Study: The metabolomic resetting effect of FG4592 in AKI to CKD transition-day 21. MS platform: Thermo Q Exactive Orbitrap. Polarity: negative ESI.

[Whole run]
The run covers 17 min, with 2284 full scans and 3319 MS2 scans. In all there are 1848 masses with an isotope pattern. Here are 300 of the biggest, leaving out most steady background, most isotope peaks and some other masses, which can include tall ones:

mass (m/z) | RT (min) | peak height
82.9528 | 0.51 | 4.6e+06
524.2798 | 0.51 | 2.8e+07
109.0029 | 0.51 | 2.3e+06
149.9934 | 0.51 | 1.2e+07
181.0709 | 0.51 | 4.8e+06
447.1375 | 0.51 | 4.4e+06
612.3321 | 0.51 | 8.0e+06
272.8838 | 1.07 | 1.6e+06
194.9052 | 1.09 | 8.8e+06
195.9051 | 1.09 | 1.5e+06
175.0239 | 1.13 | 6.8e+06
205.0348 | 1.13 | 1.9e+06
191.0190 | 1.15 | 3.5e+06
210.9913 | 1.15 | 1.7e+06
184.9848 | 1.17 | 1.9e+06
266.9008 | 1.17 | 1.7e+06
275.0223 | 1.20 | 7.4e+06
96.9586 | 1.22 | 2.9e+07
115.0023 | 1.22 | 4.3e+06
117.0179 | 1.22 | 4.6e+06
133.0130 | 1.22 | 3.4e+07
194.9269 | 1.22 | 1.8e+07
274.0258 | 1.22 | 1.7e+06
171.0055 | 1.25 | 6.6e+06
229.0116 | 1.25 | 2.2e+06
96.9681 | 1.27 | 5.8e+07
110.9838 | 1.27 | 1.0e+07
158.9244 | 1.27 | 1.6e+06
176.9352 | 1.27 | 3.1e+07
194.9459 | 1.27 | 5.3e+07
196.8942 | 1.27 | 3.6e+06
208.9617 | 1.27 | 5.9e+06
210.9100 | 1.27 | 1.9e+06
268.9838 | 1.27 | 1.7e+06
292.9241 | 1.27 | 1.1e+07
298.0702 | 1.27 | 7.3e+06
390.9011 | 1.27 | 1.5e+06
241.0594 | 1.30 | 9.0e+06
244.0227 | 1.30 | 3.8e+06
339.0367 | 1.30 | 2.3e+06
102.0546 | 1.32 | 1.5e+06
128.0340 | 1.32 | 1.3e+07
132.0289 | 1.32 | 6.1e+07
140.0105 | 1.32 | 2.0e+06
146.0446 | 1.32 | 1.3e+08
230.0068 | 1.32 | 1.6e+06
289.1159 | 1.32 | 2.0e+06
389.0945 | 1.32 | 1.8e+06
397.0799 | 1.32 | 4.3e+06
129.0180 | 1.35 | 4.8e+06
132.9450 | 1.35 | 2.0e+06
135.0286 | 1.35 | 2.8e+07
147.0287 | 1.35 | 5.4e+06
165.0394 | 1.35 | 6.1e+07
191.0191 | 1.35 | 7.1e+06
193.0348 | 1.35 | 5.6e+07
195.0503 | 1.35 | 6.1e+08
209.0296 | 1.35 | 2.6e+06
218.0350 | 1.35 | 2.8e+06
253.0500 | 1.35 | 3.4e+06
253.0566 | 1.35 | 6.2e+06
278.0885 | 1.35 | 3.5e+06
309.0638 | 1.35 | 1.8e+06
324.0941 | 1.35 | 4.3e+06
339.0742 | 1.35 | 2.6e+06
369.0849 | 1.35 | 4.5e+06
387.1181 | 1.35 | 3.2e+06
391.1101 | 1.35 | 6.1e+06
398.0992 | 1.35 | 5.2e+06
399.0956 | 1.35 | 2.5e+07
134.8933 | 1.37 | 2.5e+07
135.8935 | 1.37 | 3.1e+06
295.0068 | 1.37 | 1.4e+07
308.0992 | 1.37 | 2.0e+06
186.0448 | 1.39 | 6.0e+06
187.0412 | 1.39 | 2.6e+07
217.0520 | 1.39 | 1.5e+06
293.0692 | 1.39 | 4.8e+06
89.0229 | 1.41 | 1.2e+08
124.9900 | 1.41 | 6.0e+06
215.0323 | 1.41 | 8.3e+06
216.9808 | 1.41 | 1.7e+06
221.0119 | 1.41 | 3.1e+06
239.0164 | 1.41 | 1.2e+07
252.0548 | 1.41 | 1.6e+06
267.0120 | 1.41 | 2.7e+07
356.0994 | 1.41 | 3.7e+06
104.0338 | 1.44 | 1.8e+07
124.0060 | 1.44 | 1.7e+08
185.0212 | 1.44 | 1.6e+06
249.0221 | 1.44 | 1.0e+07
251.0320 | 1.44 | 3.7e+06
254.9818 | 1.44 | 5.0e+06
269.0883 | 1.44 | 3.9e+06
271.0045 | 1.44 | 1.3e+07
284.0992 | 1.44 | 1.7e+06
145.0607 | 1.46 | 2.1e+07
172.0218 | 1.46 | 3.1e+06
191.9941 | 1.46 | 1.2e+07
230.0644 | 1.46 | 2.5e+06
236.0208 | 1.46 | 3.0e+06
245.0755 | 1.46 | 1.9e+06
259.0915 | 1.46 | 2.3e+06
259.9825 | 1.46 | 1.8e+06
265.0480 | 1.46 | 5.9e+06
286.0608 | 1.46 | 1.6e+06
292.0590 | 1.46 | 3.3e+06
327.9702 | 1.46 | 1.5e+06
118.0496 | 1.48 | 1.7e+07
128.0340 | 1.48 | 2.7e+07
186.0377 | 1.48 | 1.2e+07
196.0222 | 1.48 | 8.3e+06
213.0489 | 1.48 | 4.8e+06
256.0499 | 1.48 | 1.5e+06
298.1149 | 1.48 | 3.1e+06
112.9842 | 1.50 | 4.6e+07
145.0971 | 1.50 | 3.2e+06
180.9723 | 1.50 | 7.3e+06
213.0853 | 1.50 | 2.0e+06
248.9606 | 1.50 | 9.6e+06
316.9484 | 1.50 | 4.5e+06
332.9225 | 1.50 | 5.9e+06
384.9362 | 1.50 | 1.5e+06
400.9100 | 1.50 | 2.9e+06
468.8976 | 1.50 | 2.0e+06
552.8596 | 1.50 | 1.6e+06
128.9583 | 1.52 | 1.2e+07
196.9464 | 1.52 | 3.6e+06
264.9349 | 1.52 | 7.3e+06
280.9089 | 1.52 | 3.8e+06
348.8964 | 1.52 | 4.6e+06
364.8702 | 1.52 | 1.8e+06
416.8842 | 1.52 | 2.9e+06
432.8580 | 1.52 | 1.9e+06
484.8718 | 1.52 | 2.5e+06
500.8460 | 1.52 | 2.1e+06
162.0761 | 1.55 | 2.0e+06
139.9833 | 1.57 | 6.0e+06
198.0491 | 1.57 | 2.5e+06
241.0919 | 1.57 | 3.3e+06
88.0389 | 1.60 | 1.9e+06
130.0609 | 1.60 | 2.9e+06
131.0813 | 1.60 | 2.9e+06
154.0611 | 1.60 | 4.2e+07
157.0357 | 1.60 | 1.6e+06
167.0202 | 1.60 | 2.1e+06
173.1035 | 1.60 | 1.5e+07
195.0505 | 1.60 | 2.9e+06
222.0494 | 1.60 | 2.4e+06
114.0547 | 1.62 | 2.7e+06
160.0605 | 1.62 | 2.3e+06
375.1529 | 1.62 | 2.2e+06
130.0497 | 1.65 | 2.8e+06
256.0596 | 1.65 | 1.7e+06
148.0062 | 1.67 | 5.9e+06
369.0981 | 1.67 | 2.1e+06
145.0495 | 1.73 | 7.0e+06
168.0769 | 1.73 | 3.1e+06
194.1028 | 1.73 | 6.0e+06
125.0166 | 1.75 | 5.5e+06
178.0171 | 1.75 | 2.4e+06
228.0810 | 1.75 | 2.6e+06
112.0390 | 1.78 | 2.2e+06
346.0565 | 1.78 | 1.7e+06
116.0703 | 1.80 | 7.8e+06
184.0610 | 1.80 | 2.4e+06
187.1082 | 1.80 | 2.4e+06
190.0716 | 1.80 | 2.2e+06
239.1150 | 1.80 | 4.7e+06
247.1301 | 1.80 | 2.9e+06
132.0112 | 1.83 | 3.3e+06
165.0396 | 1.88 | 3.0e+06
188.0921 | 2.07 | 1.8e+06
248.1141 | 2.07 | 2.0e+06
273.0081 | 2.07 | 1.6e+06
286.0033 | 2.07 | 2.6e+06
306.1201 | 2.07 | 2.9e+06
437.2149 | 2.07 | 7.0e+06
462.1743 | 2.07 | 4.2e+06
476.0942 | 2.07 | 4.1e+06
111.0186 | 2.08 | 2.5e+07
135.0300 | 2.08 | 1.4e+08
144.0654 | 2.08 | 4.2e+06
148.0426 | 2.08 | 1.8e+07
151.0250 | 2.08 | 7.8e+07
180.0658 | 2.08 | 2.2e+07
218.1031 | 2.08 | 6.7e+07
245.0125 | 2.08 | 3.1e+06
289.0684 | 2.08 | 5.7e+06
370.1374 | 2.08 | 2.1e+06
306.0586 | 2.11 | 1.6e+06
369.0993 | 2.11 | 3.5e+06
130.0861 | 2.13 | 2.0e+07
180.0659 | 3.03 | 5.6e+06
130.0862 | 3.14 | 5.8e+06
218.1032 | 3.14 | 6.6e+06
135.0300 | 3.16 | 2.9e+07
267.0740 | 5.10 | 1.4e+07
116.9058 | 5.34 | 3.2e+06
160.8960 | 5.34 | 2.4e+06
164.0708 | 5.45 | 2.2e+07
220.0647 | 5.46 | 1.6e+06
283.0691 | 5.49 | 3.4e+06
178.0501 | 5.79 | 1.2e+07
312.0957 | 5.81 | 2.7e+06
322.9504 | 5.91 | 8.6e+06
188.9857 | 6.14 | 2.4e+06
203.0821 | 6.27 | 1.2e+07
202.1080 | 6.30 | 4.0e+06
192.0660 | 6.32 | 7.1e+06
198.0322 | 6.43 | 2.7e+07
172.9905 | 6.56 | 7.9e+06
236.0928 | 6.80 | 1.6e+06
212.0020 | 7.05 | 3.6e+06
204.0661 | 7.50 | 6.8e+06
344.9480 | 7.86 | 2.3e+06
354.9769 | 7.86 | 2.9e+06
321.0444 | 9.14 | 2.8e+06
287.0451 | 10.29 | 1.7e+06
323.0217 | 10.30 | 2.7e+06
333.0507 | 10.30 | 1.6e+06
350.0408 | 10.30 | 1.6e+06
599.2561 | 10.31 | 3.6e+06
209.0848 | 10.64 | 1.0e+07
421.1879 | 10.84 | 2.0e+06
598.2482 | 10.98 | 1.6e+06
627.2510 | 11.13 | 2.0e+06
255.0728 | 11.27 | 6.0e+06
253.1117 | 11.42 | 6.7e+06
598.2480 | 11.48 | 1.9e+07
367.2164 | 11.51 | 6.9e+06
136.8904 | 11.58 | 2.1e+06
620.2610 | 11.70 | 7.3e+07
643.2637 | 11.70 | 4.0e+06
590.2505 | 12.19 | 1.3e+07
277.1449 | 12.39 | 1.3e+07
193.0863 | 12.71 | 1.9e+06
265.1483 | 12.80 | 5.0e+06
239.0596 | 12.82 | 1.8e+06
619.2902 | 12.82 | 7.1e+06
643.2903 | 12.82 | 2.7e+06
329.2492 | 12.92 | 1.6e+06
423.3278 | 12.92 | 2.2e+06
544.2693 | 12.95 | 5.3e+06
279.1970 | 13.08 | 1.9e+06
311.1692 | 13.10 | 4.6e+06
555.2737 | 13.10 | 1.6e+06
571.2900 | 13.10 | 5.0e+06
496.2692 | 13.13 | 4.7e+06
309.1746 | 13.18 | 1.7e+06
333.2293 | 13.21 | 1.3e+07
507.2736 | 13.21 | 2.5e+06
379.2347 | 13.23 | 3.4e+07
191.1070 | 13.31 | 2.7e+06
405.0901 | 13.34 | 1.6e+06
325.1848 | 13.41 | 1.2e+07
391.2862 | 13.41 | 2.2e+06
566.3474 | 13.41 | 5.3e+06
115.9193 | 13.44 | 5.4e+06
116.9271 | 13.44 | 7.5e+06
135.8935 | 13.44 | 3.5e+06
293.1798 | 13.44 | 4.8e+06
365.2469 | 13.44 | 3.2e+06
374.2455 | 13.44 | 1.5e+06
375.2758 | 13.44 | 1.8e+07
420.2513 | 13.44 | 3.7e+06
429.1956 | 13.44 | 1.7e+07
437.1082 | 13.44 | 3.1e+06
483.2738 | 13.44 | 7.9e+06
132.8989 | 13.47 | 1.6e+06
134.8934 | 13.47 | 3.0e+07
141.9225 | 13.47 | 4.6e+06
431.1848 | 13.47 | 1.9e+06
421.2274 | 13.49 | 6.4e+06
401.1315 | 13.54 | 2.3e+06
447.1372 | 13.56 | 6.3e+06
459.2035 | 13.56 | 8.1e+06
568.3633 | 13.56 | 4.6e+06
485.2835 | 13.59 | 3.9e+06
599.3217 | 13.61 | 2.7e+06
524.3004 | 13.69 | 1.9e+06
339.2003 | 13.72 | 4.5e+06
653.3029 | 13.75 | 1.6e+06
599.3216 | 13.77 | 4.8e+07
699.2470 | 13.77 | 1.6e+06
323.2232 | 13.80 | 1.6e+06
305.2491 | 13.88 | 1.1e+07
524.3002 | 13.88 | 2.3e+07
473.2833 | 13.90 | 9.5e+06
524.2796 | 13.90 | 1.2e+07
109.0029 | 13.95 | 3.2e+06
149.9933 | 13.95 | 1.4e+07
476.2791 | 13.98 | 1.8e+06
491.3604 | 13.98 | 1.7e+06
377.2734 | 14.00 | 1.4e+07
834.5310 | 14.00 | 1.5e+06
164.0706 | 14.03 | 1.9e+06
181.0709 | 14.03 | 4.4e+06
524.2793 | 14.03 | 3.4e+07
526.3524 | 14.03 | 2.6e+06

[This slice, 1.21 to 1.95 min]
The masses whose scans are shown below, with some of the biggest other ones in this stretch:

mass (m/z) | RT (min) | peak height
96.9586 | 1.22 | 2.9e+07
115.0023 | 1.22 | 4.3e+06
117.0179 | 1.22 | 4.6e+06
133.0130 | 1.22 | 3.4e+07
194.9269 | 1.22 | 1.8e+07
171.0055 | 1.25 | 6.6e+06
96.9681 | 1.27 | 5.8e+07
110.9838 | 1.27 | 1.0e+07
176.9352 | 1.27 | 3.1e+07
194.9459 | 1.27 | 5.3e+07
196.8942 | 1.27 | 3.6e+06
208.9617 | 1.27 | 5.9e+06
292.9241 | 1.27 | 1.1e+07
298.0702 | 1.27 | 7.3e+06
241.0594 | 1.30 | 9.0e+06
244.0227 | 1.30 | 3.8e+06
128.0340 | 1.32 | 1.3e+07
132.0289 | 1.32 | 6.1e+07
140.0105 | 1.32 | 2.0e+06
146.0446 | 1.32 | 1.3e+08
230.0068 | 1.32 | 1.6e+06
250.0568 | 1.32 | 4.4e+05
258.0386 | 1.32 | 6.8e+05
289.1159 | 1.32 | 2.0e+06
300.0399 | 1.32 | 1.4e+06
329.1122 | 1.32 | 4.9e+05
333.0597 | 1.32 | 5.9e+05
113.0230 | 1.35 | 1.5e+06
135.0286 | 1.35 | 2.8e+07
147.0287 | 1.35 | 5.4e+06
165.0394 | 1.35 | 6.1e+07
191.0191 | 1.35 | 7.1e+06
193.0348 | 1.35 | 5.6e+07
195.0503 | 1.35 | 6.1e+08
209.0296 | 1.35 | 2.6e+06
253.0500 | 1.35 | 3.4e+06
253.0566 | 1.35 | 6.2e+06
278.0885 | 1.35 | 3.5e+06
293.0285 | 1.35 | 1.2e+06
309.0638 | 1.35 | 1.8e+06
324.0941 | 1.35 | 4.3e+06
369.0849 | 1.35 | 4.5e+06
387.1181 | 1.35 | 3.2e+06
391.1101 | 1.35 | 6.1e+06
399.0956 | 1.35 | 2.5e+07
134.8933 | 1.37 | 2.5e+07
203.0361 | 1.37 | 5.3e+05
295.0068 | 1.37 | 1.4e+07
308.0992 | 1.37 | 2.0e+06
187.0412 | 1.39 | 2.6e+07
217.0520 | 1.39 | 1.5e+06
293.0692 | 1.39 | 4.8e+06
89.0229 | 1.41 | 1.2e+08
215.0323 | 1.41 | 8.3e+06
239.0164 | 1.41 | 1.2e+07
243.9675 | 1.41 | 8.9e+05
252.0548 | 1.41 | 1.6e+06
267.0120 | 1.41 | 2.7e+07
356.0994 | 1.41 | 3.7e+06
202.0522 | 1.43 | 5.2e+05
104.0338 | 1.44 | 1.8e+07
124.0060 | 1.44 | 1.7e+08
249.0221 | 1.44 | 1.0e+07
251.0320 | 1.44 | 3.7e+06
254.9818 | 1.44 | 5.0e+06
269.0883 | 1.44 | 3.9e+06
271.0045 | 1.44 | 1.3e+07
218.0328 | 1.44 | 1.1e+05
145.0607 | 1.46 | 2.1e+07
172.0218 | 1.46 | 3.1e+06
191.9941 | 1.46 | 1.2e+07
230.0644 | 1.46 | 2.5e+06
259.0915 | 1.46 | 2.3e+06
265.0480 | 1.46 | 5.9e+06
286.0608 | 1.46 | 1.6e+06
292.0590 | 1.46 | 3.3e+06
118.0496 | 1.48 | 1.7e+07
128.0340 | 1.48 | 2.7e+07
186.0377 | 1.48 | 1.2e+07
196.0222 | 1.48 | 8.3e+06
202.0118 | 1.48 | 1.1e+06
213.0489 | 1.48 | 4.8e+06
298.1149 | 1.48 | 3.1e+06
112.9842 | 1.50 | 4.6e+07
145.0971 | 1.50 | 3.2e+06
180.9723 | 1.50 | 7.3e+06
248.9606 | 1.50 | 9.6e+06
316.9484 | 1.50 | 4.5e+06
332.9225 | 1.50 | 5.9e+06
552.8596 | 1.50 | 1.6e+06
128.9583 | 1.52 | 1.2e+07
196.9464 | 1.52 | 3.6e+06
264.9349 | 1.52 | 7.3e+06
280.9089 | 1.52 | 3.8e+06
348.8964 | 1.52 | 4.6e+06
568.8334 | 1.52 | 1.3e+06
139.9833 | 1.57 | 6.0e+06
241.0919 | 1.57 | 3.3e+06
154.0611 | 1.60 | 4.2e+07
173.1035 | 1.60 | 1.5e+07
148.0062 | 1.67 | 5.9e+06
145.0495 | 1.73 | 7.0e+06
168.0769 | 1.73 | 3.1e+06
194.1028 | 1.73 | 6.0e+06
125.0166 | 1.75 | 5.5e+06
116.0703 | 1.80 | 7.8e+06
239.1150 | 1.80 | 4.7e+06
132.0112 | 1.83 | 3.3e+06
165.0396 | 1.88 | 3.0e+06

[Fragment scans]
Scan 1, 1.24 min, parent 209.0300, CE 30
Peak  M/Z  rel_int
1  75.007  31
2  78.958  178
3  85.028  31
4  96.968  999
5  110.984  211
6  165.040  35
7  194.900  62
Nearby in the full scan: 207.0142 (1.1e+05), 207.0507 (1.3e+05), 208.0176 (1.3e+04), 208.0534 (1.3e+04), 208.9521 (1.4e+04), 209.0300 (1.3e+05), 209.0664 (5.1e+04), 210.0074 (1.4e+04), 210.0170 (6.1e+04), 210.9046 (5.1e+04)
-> Reads as inorganic or metal-containing ion. Estimated probability 0.65.

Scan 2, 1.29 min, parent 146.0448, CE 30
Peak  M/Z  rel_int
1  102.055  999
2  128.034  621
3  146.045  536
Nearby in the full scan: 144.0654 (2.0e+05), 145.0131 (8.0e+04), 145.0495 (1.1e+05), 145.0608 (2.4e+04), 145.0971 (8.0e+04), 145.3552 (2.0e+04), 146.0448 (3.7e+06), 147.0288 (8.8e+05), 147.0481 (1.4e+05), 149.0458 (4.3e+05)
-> The ion is C5H8NO4-. Estimated probability 1.00. Likely class: Carboxylic acids and derivatives.
Peaks: 146.045: precursor; 128.034: C5H6NO3- (H2O lost); 102.055: C4H8NO2- (CO2 lost)

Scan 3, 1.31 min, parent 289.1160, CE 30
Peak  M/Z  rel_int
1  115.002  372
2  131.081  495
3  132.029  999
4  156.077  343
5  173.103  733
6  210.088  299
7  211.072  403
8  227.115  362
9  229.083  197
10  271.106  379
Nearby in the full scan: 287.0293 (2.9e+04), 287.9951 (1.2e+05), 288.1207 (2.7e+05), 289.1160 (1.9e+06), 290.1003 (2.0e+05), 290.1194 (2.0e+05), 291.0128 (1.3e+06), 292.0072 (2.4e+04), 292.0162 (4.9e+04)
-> Best structure, with high confidence: Argininosuccinic acid, N=C(NCCCC(N)C(=O)O)NC(CC(=O)O)C(=O)O (C10H18N4O6, [M-H]-). Estimated probability 0.99. Likely class: Carboxylic acids and derivatives.
Candidates for C10H18N4O6 [M-H]-, with the chance of each: Argininosuccinic acid, N=C(NCCCC(N)C(=O)O)NC(CC(=O)O)C(=O)O 0.99; none of these 0.01
Peaks: 229.083: C9H13N2O5- (CH4N2O lost); 227.115: C9H15N4O3- (CH2O3 lost); 211.072: C9H11N2O4- (CH6N2O2 lost); 210.088: C9H12N3O3- (CH5NO3 lost); 173.103: C6H13N4O2- (piece *NC(=N)NCCCC(N)C(=O)O); 156.077: C6H10N3O2- (piece *C(=N)NCCCC(N)C(=O)O); 132.029: C4H6NO4- (piece *NC(CC(=O)O)C(=O)O); 131.081: C5H11N2O2- (piece *NCCCC(N)C(=O)O); 115.002: C4H3O4- (piece *C(CC(=O)O)C(=O)O)

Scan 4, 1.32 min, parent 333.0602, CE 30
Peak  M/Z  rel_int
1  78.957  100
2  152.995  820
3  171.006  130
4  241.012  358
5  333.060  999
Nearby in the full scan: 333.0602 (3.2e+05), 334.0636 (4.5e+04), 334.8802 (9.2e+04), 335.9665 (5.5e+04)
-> C9H18O11P-; most likely C9H19O11P as [M-H]-. No structure assigned. Estimated probability 1.00. Likely class: Glycerophospholipids.
Candidates for C9H19O11P [M-H]-, with the chance of each: Glycerylphosphoinositol, O=P(O)(OCC(O)CO)OC1C(O)C(O)C(O)C(O)C1O 0.49; O=P(O)(OCC(O)CO)OC1OC(CO)C(O)C(O)C1O 0.07; O=P(O)(OC(CO)CO)OC1C(O)C(O)C(O)C(O)C1O (in silico) 0.03; none of these 0.41
Peaks: 241.012: C6H10O8P- (C3H8O3 lost); 171.006: C3H8O6P- (C6H10O5 lost); 152.995: C3H6O5P- (C6H12O6 lost); 78.957: O3P-

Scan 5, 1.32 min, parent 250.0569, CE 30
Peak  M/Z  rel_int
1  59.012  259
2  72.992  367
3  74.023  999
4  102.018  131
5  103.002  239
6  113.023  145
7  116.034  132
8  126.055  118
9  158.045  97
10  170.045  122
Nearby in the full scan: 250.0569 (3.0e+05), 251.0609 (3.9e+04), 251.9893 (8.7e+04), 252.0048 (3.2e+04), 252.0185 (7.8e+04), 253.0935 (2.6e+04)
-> Candidate ion formulas, none certain: C8H12NO8- 0.79. If right, neutral C8H13NO8, [M-H]-. Assuming C8H12NO8-: fragment formulas: 170.045 C7H8NO4-, 158.045 C6H8NO4-, 126.055 C6H8NO2-, 116.034 C4H6NO3-, 113.023 C5H5O3-, 103.002 C3H3O4-, 102.018 C3H4NO3-, 74.023 C2H4NO2-, 72.992 C2HO3-, 59.012 C2H3O2-. Neutral losses: C6H8O6 to 74.023.

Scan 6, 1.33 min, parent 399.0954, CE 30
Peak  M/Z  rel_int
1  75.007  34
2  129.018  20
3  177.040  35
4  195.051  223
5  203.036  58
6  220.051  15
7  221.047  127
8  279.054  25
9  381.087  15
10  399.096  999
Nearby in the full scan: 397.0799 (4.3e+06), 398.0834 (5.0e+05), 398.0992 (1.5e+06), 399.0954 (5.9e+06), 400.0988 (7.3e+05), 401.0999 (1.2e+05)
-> Candidate ion formulas, none certain: C15H19N4O7S- 0.43. By mass alone: 75.007 C2H3O3-.

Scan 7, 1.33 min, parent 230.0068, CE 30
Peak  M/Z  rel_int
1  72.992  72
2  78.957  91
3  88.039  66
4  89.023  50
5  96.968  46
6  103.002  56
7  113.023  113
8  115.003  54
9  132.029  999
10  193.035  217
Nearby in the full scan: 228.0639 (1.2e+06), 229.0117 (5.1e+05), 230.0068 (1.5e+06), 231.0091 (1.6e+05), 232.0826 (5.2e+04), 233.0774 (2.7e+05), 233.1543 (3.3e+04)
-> C4H9NO8P-; most likely C4H10NO8P as [M-H]-. No structure assigned. Estimated probability 0.82. Likely class: Carboxylic acids and derivatives.
Candidates for C4H10NO8P [M-H]-, with the chance of each: 2-amino-3,4-dihydroxy-4-phosphonooxybutanoic acid, NC(C(=O)O)C(O)C(O)OP(=O)(O)O 0.28; NC(CC(O)(O)OP(=O)(O)O)C(=O)O (in silico) 0.08; none of these 0.64
Peaks: 132.029: C4H6NO4- (H3PO4 lost); 115.003: C4H3O4-; 103.002: C3H3O4- (CH6NO4P lost); 96.968: H2O4P- (C4H7NO4 lost); 89.023: C3H5O3- (CH4NO5P lost); 88.039: C3H6NO2- (CH3O6P lost); 78.957: O3P- (C4H9NO5 lost); 72.992: C2HO3- (C2H8NO5P lost)

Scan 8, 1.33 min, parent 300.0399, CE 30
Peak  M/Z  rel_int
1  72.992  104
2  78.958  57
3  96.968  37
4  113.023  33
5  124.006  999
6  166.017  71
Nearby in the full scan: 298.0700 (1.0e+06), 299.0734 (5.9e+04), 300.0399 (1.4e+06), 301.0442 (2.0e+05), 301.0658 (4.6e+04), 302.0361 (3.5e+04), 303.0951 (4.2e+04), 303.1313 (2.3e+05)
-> Candidate ion formulas, none certain: C8H16NO7P2- 0.70. Assuming C8H16NO7P2-: fragments: 78.958 O3P-, 72.992 C2HO3-. Neutral losses: C6H8O6 to 124.006.

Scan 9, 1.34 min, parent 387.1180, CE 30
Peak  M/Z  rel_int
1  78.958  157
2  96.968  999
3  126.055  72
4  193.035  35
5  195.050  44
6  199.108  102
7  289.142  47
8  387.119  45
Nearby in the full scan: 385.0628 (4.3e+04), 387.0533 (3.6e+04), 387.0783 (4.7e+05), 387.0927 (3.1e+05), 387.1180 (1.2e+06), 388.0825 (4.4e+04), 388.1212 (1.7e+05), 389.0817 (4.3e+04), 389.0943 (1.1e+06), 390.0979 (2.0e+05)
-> The ion is C12H24N2O10P-. Estimated probability 0.97.
Peaks: 126.055: C6H8NO2-; 96.968: H2O4P-; 78.958: O3P-

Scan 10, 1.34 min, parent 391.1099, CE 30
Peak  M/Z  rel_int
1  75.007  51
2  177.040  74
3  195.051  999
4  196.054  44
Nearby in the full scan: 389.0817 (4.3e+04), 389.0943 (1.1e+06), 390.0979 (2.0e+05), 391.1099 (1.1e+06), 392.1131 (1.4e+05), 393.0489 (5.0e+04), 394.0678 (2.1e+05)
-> The ion is C12H23O14-. Estimated probability 0.98.
Peaks: 195.051: C6H11O7- (C6H12O7 lost); 177.040: C6H9O6-; 75.007: C2H3O3-

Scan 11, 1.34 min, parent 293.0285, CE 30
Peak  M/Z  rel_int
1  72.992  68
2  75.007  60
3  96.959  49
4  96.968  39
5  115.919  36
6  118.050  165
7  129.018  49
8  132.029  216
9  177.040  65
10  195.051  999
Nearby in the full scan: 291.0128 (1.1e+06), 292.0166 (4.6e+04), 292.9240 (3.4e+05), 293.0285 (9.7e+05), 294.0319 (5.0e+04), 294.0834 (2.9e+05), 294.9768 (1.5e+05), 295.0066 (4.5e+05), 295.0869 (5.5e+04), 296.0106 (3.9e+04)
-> Candidate ion formulas, none certain: C7H10N4O7P- 0.58. If right, neutral C7H11N4O7P, [M-H]-. Assuming C7H10N4O7P-: assigned product ions: 195.051 C7H7N4O3-, 132.029 C4H6NO4-, 118.050 C4H8NO3-, 75.007 C2H3O3-, 72.992 C2HO3-. Neutral losses: H3PO4 to 195.051.

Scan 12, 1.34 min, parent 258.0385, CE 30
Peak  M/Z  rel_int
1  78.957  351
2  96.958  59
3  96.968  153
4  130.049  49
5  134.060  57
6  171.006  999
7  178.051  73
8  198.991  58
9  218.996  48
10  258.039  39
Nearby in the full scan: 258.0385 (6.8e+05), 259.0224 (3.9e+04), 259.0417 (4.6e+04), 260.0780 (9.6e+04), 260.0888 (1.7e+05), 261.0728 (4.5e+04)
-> [M-H]- of C6H14NO8P; best candidate, uncertain: glycero-3-phosphoserine, NC(COP(=O)(O)OCC(O)CO)C(=O)O. Estimated probability 0.61. Likely class: Glycerophospholipids.
Candidates for C6H14NO8P [M-H]-, with the chance of each: glycero-3-phosphoserine, NC(COP(=O)(O)OCC(O)CO)C(=O)O 0.61; NC(COP(=O)(O)OC(CO)CO)C(=O)O 0.05; none of these 0.34
Peaks: 258.039: precursor; 171.006: C3H8O6P- (C3H5NO2 lost); 130.049: C5H8NO3- (CH5O5P lost); 96.968: H2O4P- (C6H11NO4 lost); 78.957: O3P- (C6H13NO5 lost)

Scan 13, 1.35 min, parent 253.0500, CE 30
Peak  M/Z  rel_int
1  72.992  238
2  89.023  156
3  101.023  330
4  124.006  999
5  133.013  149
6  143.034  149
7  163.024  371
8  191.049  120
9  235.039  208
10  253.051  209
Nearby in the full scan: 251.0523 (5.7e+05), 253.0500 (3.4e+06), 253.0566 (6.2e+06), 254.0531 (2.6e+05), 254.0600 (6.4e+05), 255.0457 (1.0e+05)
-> The ion is C8H14O7P-. May be an in-source fragment. Estimated probability 0.98.
Peaks: 143.034: C6H7O4- (C2H7O3P lost); 101.023: C4H5O3- (C4H9O4P lost); 89.023: C3H5O3- (C5H9O4P lost); 72.992: C2HO3- (C6H13O4P lost)

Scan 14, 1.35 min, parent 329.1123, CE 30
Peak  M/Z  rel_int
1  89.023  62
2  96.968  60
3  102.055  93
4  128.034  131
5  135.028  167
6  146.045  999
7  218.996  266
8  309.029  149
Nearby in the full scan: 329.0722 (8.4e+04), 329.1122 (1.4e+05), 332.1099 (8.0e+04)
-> By mass alone: 102.055 C4H8NO2-, 89.023 C3H5O3-.

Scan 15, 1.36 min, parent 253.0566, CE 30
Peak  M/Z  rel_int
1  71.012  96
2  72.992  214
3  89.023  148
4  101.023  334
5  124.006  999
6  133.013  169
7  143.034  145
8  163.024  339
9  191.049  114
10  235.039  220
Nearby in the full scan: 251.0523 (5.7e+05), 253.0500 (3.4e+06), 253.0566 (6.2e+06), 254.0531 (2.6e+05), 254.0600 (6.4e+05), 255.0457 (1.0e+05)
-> The ion is C8H13O9-. This ion alone may not settle the call. Estimated probability 0.98.
Peaks: 163.024: C5H7O6- (C3H6O3 lost); 143.034: C6H7O4- (C2H6O5 lost); 133.013: C4H5O5- (C4H8O4 lost); 101.023: C4H5O3- (C4H8O6 lost); 89.023: C3H5O3- (C5H8O6 lost); 72.992: C2HO3- (C6H12O6 lost); 71.012: C3H3O2- (C5H10O7 lost)

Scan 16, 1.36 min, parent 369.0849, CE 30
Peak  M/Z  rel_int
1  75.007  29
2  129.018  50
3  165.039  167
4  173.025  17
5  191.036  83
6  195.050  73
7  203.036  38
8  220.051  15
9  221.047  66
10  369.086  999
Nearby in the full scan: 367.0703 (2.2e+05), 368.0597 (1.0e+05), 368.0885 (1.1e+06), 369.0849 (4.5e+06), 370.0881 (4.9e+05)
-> Candidate ion formulas, none certain: C14H17N4O6S- 0.21. By mass alone: 75.007 C2H3O3-.

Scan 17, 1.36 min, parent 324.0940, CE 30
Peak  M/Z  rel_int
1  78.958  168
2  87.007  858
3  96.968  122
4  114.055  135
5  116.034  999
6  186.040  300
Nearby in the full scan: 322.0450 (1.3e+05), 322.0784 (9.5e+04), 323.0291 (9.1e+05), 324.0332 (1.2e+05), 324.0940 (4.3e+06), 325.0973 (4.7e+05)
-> [M-H]- of N-Glycolylneuraminic acid (C11H19NO10); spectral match. O=C(CO)NC1C(O)CC(O)(C(=O)O)OC1C(O)C(O)CO. Compound class: Organic oxygen compounds > Organooxygen compounds.
Peaks: 186.040: C7H8NO5- (C4H10O5 lost); 116.034: C4H6NO3-; 114.055: C5H8NO2-; 87.007: C3H3O3-

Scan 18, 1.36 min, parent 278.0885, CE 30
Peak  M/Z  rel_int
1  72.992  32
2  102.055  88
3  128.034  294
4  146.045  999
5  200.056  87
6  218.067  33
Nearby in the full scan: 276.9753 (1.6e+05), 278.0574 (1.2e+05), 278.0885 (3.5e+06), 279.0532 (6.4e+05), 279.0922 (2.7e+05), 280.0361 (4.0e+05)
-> C10H16NO8-; most likely C10H17NO8 as [M-H]-. No structure assigned. Estimated probability 0.98.
Peaks: 200.056: C8H10NO5- (C2H6O3 lost); 146.045: C5H8NO4- (C5H8O4 lost); 128.034: C5H6NO3- (C5H10O5 lost); 102.055: C4H8NO2- (C6H8O6 lost)

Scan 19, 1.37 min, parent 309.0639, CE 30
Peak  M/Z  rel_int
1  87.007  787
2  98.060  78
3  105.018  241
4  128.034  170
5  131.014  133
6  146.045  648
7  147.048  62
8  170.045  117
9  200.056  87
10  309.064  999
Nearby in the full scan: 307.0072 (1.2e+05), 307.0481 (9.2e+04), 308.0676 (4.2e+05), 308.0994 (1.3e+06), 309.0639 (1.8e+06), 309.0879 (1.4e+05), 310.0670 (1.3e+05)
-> Candidate ion formulas, none certain: C12H13N4O4S- 0.11. By mass alone: 105.018 C3H5O4-, 87.007 C3H3O3-.

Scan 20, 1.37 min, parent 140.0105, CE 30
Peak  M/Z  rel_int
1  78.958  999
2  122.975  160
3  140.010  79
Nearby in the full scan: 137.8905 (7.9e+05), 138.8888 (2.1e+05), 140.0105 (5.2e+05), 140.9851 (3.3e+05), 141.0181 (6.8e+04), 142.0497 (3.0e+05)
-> Likely Ethanolamine phosphate, NCCOP(=O)(O)O (C2H8NO4P, [M-H]-). Estimated probability 0.87. Likely class: Organic phosphoric acids and derivatives.
Candidates for C2H8NO4P [M-H]-, with the chance of each: Ethanolamine phosphate, NCCOP(=O)(O)O 0.87; none of these 0.13
Peaks: 140.010: precursor; 78.958: O3P- metaphosphate

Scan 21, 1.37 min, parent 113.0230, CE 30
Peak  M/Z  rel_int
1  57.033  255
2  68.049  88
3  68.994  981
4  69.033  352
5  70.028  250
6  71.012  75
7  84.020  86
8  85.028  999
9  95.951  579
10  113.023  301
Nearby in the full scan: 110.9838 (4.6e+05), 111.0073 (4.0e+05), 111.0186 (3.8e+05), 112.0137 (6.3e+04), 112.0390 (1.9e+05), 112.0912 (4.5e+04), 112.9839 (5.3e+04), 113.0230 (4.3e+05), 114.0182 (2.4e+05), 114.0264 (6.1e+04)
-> Elutes with scan 7, whose fragments include this mass, so it may be a piece formed before the scan. Going by this scan only: The ion is C5H5O3-. This scan alone may not settle the call.

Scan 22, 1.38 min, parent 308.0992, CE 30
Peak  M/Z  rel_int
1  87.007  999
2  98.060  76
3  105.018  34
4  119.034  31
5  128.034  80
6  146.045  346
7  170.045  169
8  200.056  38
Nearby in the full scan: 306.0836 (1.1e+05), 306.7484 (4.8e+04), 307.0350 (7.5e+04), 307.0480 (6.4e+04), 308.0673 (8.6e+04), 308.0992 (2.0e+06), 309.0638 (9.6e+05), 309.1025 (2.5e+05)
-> [M-H]- of C11H19NO9. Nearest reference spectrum N-acetylneuraminate, CC(=O)NC1C(O)CC(O)(C(=O)O)OC1C(O)C(O)CO; the fit is partial, so an isomer is as likely. Alternative with the same formula: Aceneuramic acid (CC(=O)NC(C(O)CC(=O)C(=O)O)C(O)C(O)C(O)CO).
Peaks: 170.045: C7H8NO4- (C4H10O5 lost); 119.034: C4H7O4- (C7H11NO5 lost); 98.060: C5H8NO-; 87.007: C3H3O3-

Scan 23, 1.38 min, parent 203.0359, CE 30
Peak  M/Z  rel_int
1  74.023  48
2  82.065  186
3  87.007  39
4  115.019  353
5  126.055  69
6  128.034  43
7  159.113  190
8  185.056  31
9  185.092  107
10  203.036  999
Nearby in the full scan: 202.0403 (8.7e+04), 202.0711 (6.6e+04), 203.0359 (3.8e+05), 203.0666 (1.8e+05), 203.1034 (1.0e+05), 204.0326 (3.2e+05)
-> By mass alone: 87.007 C3H3O3-.

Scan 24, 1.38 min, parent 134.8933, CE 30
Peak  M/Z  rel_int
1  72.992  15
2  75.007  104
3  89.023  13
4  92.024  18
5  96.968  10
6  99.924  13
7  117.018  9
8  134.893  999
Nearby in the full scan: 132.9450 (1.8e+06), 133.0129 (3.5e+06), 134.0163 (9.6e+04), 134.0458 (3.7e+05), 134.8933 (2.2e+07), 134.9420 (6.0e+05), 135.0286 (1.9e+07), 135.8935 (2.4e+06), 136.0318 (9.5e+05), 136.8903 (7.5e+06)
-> No confident match or formula.

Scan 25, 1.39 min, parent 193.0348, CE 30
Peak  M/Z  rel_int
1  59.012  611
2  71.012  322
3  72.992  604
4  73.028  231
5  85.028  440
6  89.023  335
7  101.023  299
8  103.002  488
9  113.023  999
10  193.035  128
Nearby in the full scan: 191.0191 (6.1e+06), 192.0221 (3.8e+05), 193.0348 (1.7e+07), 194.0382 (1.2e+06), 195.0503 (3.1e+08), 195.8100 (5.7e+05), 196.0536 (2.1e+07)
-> The ion is C6H9O7-. Estimated probability 1.00. Likely class: Organooxygen compounds.
Peaks: 193.035: precursor; 113.023: C5H5O3- (CH4O4 lost); 103.002: C3H3O4- (C3H6O3 lost); 101.023: C4H5O3- (C2H4O4 lost); 89.023: C3H5O3- (C3H4O4 lost); 85.028: C4H5O2- (C2H4O5 lost); 73.028: C3H5O2- (C3H4O5 lost); 72.992: C2HO3- (C4H8O4 lost); 71.012: C3H3O2- (C3H6O5 lost); 59.012: C2H3O2- (C4H6O5 lost)

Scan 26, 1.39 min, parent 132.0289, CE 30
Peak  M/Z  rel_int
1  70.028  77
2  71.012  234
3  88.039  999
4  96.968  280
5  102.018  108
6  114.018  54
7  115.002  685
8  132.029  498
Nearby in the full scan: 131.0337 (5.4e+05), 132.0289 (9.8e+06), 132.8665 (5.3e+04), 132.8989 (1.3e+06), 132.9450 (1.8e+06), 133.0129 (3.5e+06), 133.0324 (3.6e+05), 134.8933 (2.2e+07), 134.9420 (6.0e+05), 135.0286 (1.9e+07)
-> The ion is C4H6NO4-. Estimated probability 1.00.
Peaks: 132.029: precursor; 115.002: C4H3O4- (NH3 lost); 114.018: C4H4NO3- (H2O lost); 102.018: C3H4NO3- (CH2O lost); 88.039: C3H6NO2- (CO2 lost); 71.012: C3H3O2- (CH3NO2 lost); 70.028: C3H4NO- (CH2O3 lost)

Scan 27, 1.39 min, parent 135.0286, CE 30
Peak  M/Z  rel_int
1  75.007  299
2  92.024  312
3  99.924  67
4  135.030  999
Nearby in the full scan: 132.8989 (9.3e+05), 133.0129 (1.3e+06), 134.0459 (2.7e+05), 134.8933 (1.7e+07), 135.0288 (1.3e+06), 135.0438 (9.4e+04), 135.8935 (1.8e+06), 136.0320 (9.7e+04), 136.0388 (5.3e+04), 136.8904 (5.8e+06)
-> Best ion formula, uncertain: C5H3N4O-. The spectrum may be mixed.

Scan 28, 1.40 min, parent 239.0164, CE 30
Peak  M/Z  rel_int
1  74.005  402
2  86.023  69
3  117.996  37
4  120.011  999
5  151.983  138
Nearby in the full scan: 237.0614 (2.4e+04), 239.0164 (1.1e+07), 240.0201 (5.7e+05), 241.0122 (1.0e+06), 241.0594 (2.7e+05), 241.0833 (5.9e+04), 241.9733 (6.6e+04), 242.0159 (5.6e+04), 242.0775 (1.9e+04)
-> [M-H]- of Cystine (C6H12N2O4S2); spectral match. NC(CSSCC(N)C(=O)O)C(=O)O. Class: Organic acids and derivatives / Carboxylic acids and derivatives.
Peaks: 151.983: C3H6NO2S2- (C3H5NO2 lost); 120.011: C3H6NO2S- (C3H5NO2S lost); 117.996: C3H4NO2S- (C3H7NO2S lost); 86.023: C3H4NO2- (C3H7NO2S2 lost); 74.005: C2H4NS- (C4H7NO4S lost)

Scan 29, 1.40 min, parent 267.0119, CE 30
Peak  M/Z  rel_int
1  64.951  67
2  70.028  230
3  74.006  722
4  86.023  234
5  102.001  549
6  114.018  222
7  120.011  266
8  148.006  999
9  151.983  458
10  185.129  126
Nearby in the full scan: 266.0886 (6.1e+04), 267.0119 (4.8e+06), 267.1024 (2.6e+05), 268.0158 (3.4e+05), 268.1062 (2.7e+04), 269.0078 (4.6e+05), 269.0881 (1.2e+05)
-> The ion is C7H11N2O5S2-. Estimated probability 1.00. Likely class: Carboxylic acids and derivatives.
Peaks: 151.983: C3H6NO2S2- (C4H5NO3 lost); 148.006: C4H6NO3S- (C3H5NO2S lost); 120.011: C3H6NO2S- (C4H5NO3S lost); 114.018: C4H4NO3- (C3H7NO2S2 lost); 102.001: C3H4NOS- (C4H7NO4S lost); 86.023: C3H4NO2- (C4H7NO3S2 lost); 74.006: C2H4NS- (C5H7NO5S lost); 70.028: C3H4NO- (C4H7NO4S2 lost); 64.951: HS2-

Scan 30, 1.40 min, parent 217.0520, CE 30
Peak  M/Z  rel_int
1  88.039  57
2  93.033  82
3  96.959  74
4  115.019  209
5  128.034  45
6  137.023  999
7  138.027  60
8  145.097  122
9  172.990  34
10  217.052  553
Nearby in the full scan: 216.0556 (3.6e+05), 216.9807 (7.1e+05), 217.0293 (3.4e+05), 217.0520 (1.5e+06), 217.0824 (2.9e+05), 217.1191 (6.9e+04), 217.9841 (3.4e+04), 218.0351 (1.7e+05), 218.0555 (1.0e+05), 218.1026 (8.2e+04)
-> Candidate ion formulas, none certain: C9H13O4S- 0.53. If right, neutral C9H14O4S, [M-H]-. Assuming C9H13O4S-: fragment formulas: 137.023 C7H5O3-, 96.959 HO4S-, 93.033 C6H5O-.

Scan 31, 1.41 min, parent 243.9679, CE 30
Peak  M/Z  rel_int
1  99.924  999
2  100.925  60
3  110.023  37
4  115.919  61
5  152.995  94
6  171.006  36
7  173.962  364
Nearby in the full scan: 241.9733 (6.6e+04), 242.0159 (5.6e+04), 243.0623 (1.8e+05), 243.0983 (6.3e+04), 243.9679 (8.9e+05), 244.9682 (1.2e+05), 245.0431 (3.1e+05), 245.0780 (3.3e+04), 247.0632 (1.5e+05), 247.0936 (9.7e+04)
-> Reads as inorganic or metal-containing ion. Estimated probability 0.80.

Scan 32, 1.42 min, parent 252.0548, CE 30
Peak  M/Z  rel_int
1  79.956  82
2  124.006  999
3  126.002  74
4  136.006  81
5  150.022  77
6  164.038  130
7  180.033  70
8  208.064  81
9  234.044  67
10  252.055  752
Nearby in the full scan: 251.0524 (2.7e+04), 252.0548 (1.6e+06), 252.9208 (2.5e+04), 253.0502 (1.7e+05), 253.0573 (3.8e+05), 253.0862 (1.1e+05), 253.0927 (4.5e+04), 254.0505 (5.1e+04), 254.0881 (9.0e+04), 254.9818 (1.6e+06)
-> No confident match or formula.

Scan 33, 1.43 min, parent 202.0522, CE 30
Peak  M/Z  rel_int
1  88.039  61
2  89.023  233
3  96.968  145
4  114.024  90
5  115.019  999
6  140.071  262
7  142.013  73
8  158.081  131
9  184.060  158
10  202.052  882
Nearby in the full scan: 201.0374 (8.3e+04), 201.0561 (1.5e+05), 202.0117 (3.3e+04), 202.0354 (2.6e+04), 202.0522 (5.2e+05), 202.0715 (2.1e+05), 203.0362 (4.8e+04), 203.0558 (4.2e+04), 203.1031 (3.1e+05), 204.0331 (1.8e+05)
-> Candidate ion formulas, none certain: C8H12NO3S- 0.57; C8H9FNO4- 0.19; C11H8NO3- 0.11. If right, neutral C8H13NO3S, [M-H]-. Assuming C8H12NO3S-: assigned product ions: 158.081 C7H12NO3-, 140.071 C7H10NO2-, 89.023 C3H5O3-, 88.039 C3H6NO2-.

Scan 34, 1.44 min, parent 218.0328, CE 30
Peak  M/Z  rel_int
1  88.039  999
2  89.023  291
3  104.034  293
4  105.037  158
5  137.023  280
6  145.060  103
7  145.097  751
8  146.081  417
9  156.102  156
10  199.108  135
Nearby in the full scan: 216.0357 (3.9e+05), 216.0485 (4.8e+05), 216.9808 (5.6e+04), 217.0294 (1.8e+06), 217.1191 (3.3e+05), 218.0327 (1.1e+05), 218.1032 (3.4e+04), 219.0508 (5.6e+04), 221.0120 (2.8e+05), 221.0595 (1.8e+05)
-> By mass alone: 104.034 C3H6NO3-, 89.023 C3H5O3-, 88.039 C3H6NO2-. Possible markers: 89.023 (lactate).

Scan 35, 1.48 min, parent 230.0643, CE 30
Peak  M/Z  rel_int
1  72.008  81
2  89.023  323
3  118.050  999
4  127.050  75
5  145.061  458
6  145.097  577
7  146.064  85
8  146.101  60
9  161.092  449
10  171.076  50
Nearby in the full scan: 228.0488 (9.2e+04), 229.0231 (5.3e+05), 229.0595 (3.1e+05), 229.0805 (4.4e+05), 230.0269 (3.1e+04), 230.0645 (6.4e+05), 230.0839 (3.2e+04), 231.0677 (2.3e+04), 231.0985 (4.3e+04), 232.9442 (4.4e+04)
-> Best ion formula, uncertain: C7H13NNaO6-. This ion alone may not settle the call. Much of the strong signal is not assigned to this ion.

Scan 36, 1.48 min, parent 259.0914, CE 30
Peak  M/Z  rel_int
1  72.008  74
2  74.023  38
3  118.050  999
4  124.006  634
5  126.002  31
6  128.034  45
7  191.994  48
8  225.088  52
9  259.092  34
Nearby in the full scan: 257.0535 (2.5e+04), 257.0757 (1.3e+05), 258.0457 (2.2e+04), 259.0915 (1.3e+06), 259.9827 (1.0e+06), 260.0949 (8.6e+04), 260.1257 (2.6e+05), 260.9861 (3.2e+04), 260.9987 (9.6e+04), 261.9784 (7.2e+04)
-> Best ion formula, uncertain: C8H14F3N2O4-. This ion alone may not settle the call. Estimated probability 0.60.
Peaks: 118.050: C4H8NO3- (C4H6F3NO lost)

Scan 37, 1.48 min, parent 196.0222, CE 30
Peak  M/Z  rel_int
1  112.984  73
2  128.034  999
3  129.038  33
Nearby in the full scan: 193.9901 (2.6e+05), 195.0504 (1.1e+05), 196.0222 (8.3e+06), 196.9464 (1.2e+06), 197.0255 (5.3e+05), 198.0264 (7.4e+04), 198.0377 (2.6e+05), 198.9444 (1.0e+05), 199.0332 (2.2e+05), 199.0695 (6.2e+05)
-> Best ion formula, uncertain: C8H6NO5-. Estimated probability 0.70.
Candidates, with the chance of each: (2-nitrophenoxy)acetic acid, O=C(O)COc1ccccc1[N+](=O)[O-] as [M-H]- 0.13; 2-Nitrobenzaldehyde, O=Cc1ccccc1[N+](=O)[O-] as [M+HCOO]- 0.04; none of these 0.83

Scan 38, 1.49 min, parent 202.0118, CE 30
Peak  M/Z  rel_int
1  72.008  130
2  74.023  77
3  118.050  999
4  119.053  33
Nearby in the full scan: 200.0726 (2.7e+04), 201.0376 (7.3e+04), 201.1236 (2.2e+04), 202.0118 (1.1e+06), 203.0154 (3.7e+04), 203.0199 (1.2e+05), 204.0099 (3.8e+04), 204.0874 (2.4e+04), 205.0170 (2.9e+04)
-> By mass alone: 74.023 C2H4NO2-, 72.008 C2H2NO2-.

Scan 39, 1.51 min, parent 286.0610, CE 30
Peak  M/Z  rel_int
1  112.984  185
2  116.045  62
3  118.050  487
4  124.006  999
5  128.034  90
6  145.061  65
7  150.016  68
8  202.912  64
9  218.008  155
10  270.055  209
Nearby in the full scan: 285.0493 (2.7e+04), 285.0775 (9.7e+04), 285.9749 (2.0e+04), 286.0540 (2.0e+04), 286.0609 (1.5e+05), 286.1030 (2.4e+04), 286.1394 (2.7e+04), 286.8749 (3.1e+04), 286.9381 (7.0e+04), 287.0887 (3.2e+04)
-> C8H16NO8S-; most likely C8H17NO8S as [M-H]-. No structure assigned. This scan alone may not settle the call. Estimated probability 0.89.
Peaks: 128.034: C5H6NO3-; 124.006: C2H6NO3S- (C6H10O5 lost); 118.050: C4H8NO3- (C4H8O5S lost)

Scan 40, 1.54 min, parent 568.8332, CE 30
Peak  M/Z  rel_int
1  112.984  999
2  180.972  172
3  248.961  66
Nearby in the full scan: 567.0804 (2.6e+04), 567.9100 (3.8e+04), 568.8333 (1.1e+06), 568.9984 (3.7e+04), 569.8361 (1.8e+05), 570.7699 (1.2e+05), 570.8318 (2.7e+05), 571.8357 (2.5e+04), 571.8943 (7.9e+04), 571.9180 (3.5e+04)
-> Reads as inorganic or metal-containing ion. Estimated probability 0.80.

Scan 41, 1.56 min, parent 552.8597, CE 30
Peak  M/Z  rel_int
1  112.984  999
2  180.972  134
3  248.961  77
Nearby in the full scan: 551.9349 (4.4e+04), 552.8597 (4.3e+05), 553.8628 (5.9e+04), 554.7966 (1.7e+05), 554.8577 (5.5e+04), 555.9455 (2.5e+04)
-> Reads as inorganic or metal-containing ion. Estimated probability 0.80.

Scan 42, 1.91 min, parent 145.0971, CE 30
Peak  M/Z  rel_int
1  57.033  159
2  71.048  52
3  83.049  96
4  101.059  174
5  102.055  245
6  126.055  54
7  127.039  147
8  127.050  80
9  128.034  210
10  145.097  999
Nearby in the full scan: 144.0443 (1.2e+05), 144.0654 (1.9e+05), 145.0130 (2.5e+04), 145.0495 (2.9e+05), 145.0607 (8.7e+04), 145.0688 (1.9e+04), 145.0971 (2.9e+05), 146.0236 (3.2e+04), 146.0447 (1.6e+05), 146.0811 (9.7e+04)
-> C6H13N2O2-; most likely C6H14N2O2 as [M-H]-. No structure assigned. Estimated probability 0.82. The spectrum may be mixed.
Peaks: 145.097: precursor; 102.055: C4H8NO2- (C2H5N lost); 101.059: C5H9O2- (CH4N2 lost); 83.049: C5H7O- (CH6N2O lost); 71.048: C4H7O- (C2H6N2O lost); 57.033: C3H5O- (C3H8N2O lost)

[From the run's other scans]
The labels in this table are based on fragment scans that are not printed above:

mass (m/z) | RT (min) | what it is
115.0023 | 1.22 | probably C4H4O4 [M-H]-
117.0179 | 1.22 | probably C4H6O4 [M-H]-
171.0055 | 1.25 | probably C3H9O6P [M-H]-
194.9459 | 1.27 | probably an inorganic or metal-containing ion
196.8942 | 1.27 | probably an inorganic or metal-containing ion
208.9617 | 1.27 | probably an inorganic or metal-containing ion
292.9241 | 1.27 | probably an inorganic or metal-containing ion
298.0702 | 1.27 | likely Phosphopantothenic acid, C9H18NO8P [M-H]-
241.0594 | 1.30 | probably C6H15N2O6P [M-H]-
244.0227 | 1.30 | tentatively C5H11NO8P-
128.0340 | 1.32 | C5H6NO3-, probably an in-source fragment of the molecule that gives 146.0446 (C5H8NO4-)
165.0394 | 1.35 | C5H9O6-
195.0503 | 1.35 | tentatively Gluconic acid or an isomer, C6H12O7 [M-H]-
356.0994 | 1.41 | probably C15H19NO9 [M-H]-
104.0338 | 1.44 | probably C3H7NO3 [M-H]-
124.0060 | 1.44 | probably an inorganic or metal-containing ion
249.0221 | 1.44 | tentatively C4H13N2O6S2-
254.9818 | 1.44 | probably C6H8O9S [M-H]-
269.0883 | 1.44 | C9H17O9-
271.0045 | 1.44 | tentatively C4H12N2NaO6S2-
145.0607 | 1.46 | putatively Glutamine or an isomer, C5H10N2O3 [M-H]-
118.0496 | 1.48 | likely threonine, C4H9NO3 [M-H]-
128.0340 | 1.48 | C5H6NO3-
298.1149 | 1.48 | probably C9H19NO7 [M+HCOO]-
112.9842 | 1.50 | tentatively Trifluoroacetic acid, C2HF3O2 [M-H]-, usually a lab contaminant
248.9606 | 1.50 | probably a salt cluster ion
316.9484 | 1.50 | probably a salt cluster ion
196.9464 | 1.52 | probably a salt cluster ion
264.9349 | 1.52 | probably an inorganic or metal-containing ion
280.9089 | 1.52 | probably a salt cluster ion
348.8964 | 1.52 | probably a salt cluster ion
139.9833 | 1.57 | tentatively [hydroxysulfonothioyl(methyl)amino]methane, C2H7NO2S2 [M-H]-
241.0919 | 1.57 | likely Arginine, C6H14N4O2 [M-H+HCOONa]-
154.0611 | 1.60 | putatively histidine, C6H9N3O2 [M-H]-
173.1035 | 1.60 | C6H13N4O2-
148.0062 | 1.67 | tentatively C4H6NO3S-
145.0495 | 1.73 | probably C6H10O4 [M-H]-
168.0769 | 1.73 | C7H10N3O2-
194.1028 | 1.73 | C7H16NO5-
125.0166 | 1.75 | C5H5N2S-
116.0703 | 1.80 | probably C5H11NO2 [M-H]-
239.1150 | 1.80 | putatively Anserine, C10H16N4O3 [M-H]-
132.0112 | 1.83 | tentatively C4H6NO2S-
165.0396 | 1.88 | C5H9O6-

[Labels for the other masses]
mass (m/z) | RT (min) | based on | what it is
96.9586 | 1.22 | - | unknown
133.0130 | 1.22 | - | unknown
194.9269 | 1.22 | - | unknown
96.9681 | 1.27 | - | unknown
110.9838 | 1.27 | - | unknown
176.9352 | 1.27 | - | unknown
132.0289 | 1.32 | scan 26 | C4H6NO4-
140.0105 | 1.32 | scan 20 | likely Ethanolamine phosphate, C2H8NO4P [M-H]-
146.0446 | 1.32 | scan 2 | C5H8NO4-
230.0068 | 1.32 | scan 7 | probably C4H10NO8P [M-H]-
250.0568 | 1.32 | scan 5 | unknown
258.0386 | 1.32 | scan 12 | tentatively glycero-3-phosphoserine, C6H14NO8P [M-H]-
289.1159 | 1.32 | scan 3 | Argininosuccinic acid, C10H18N4O6 [M-H]-
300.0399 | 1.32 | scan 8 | unknown
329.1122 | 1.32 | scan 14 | unknown
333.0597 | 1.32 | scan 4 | probably C9H19O11P [M-H]-
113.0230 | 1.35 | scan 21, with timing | C5H5O3-, probably an in-source fragment of the molecule that gives 230.0068 (C4H10NO8P)
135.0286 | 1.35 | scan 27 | tentatively C5H3N4O- (the spectrum may be mixed)
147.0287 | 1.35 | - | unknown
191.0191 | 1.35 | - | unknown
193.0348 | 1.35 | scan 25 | C6H9O7-
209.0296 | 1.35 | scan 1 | probably an inorganic or metal-containing ion
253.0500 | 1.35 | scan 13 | probably C8H14O7P-
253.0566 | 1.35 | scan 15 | probably C8H13O9-
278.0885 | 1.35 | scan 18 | probably C10H17NO8 [M-H]-
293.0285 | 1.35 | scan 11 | unknown
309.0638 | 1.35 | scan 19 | unknown
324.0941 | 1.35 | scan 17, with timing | putatively N-Glycolylneuraminic acid, C11H19NO10 [M-H]-, though it may just be [M+HCOO]- of the molecule that gives 278.0885 (C10H17NO8)
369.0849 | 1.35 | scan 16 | unknown
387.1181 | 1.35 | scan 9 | C12H24N2O10P-
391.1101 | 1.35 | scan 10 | C12H23O14-
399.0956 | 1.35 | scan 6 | unknown
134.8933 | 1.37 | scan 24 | unknown
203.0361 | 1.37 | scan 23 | unknown
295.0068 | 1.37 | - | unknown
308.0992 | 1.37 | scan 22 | tentatively N-acetylneuraminate or an isomer, C11H19NO9 [M-H]-
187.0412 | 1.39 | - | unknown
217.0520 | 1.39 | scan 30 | unknown
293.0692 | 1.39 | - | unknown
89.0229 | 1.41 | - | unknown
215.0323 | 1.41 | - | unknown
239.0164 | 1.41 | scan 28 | putatively Cystine, C6H12N2O4S2 [M-H]-
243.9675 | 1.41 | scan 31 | probably an inorganic or metal-containing ion
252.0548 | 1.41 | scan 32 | unknown
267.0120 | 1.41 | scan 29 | C7H11N2O5S2-
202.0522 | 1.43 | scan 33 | unknown
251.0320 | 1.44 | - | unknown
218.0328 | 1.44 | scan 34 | unknown
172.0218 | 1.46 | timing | probably [M-H+HCOONa]- of the molecule that gives 104.0338 (C3H7NO3)
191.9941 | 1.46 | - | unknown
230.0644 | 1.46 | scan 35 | tentatively C7H13NNaO6- (the spectrum may be mixed)
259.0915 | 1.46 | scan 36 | tentatively C8H14F3N2O4-
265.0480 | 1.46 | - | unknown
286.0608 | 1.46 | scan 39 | probably C8H17NO8S [M-H]-
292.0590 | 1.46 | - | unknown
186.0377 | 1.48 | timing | probably [M-H+HCOONa]- of the molecule that gives 118.0496 (likely threonine)
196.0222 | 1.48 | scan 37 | tentatively C8H6NO5-
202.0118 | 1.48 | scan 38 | unknown
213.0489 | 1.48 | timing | probably [M-H+HCOONa]- of the molecule that gives 145.0607 (putatively Glutamine or an isomer)
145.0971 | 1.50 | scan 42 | probably C6H14N2O2 [M-H]- (the spectrum may be mixed)
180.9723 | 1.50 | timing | probably [M-H+HCOONa]- of the molecule that gives 112.9842 (tentatively Trifluoroacetic acid), usually a lab contaminant
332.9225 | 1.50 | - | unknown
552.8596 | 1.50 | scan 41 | probably an inorganic or metal-containing ion
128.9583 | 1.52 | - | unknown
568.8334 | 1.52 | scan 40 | probably an inorganic or metal-containing ion

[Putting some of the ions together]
- At 1.32 min, 2 masses probably come from one molecule, C4H10NO8P: 230.0068 [M-H]- and 113.0230 fragment.
- At 1.44 min, 2 masses probably come from one molecule, C3H7NO3: 104.0338 [M-H]- and 172.0218 [M-H+HCOONa]-.
- At 1.46 min, 2 masses probably come from one molecule, putatively Glutamine or an isomer (C5H10N2O3): 145.0607 [M-H]- and 213.0489 [M-H+HCOONa]-.
- At 1.48 min, 2 masses probably come from one molecule, likely threonine (C4H9NO3): 118.0496 [M-H]- and 186.0377 [M-H+HCOONa]-.
- At 1.50 min, 2 masses probably come from one molecule, tentatively Trifluoroacetic acid (C2HF3O2), usually a lab contaminant: 112.9842 [M-H]- and 180.9723 [M-H+HCOONa]-.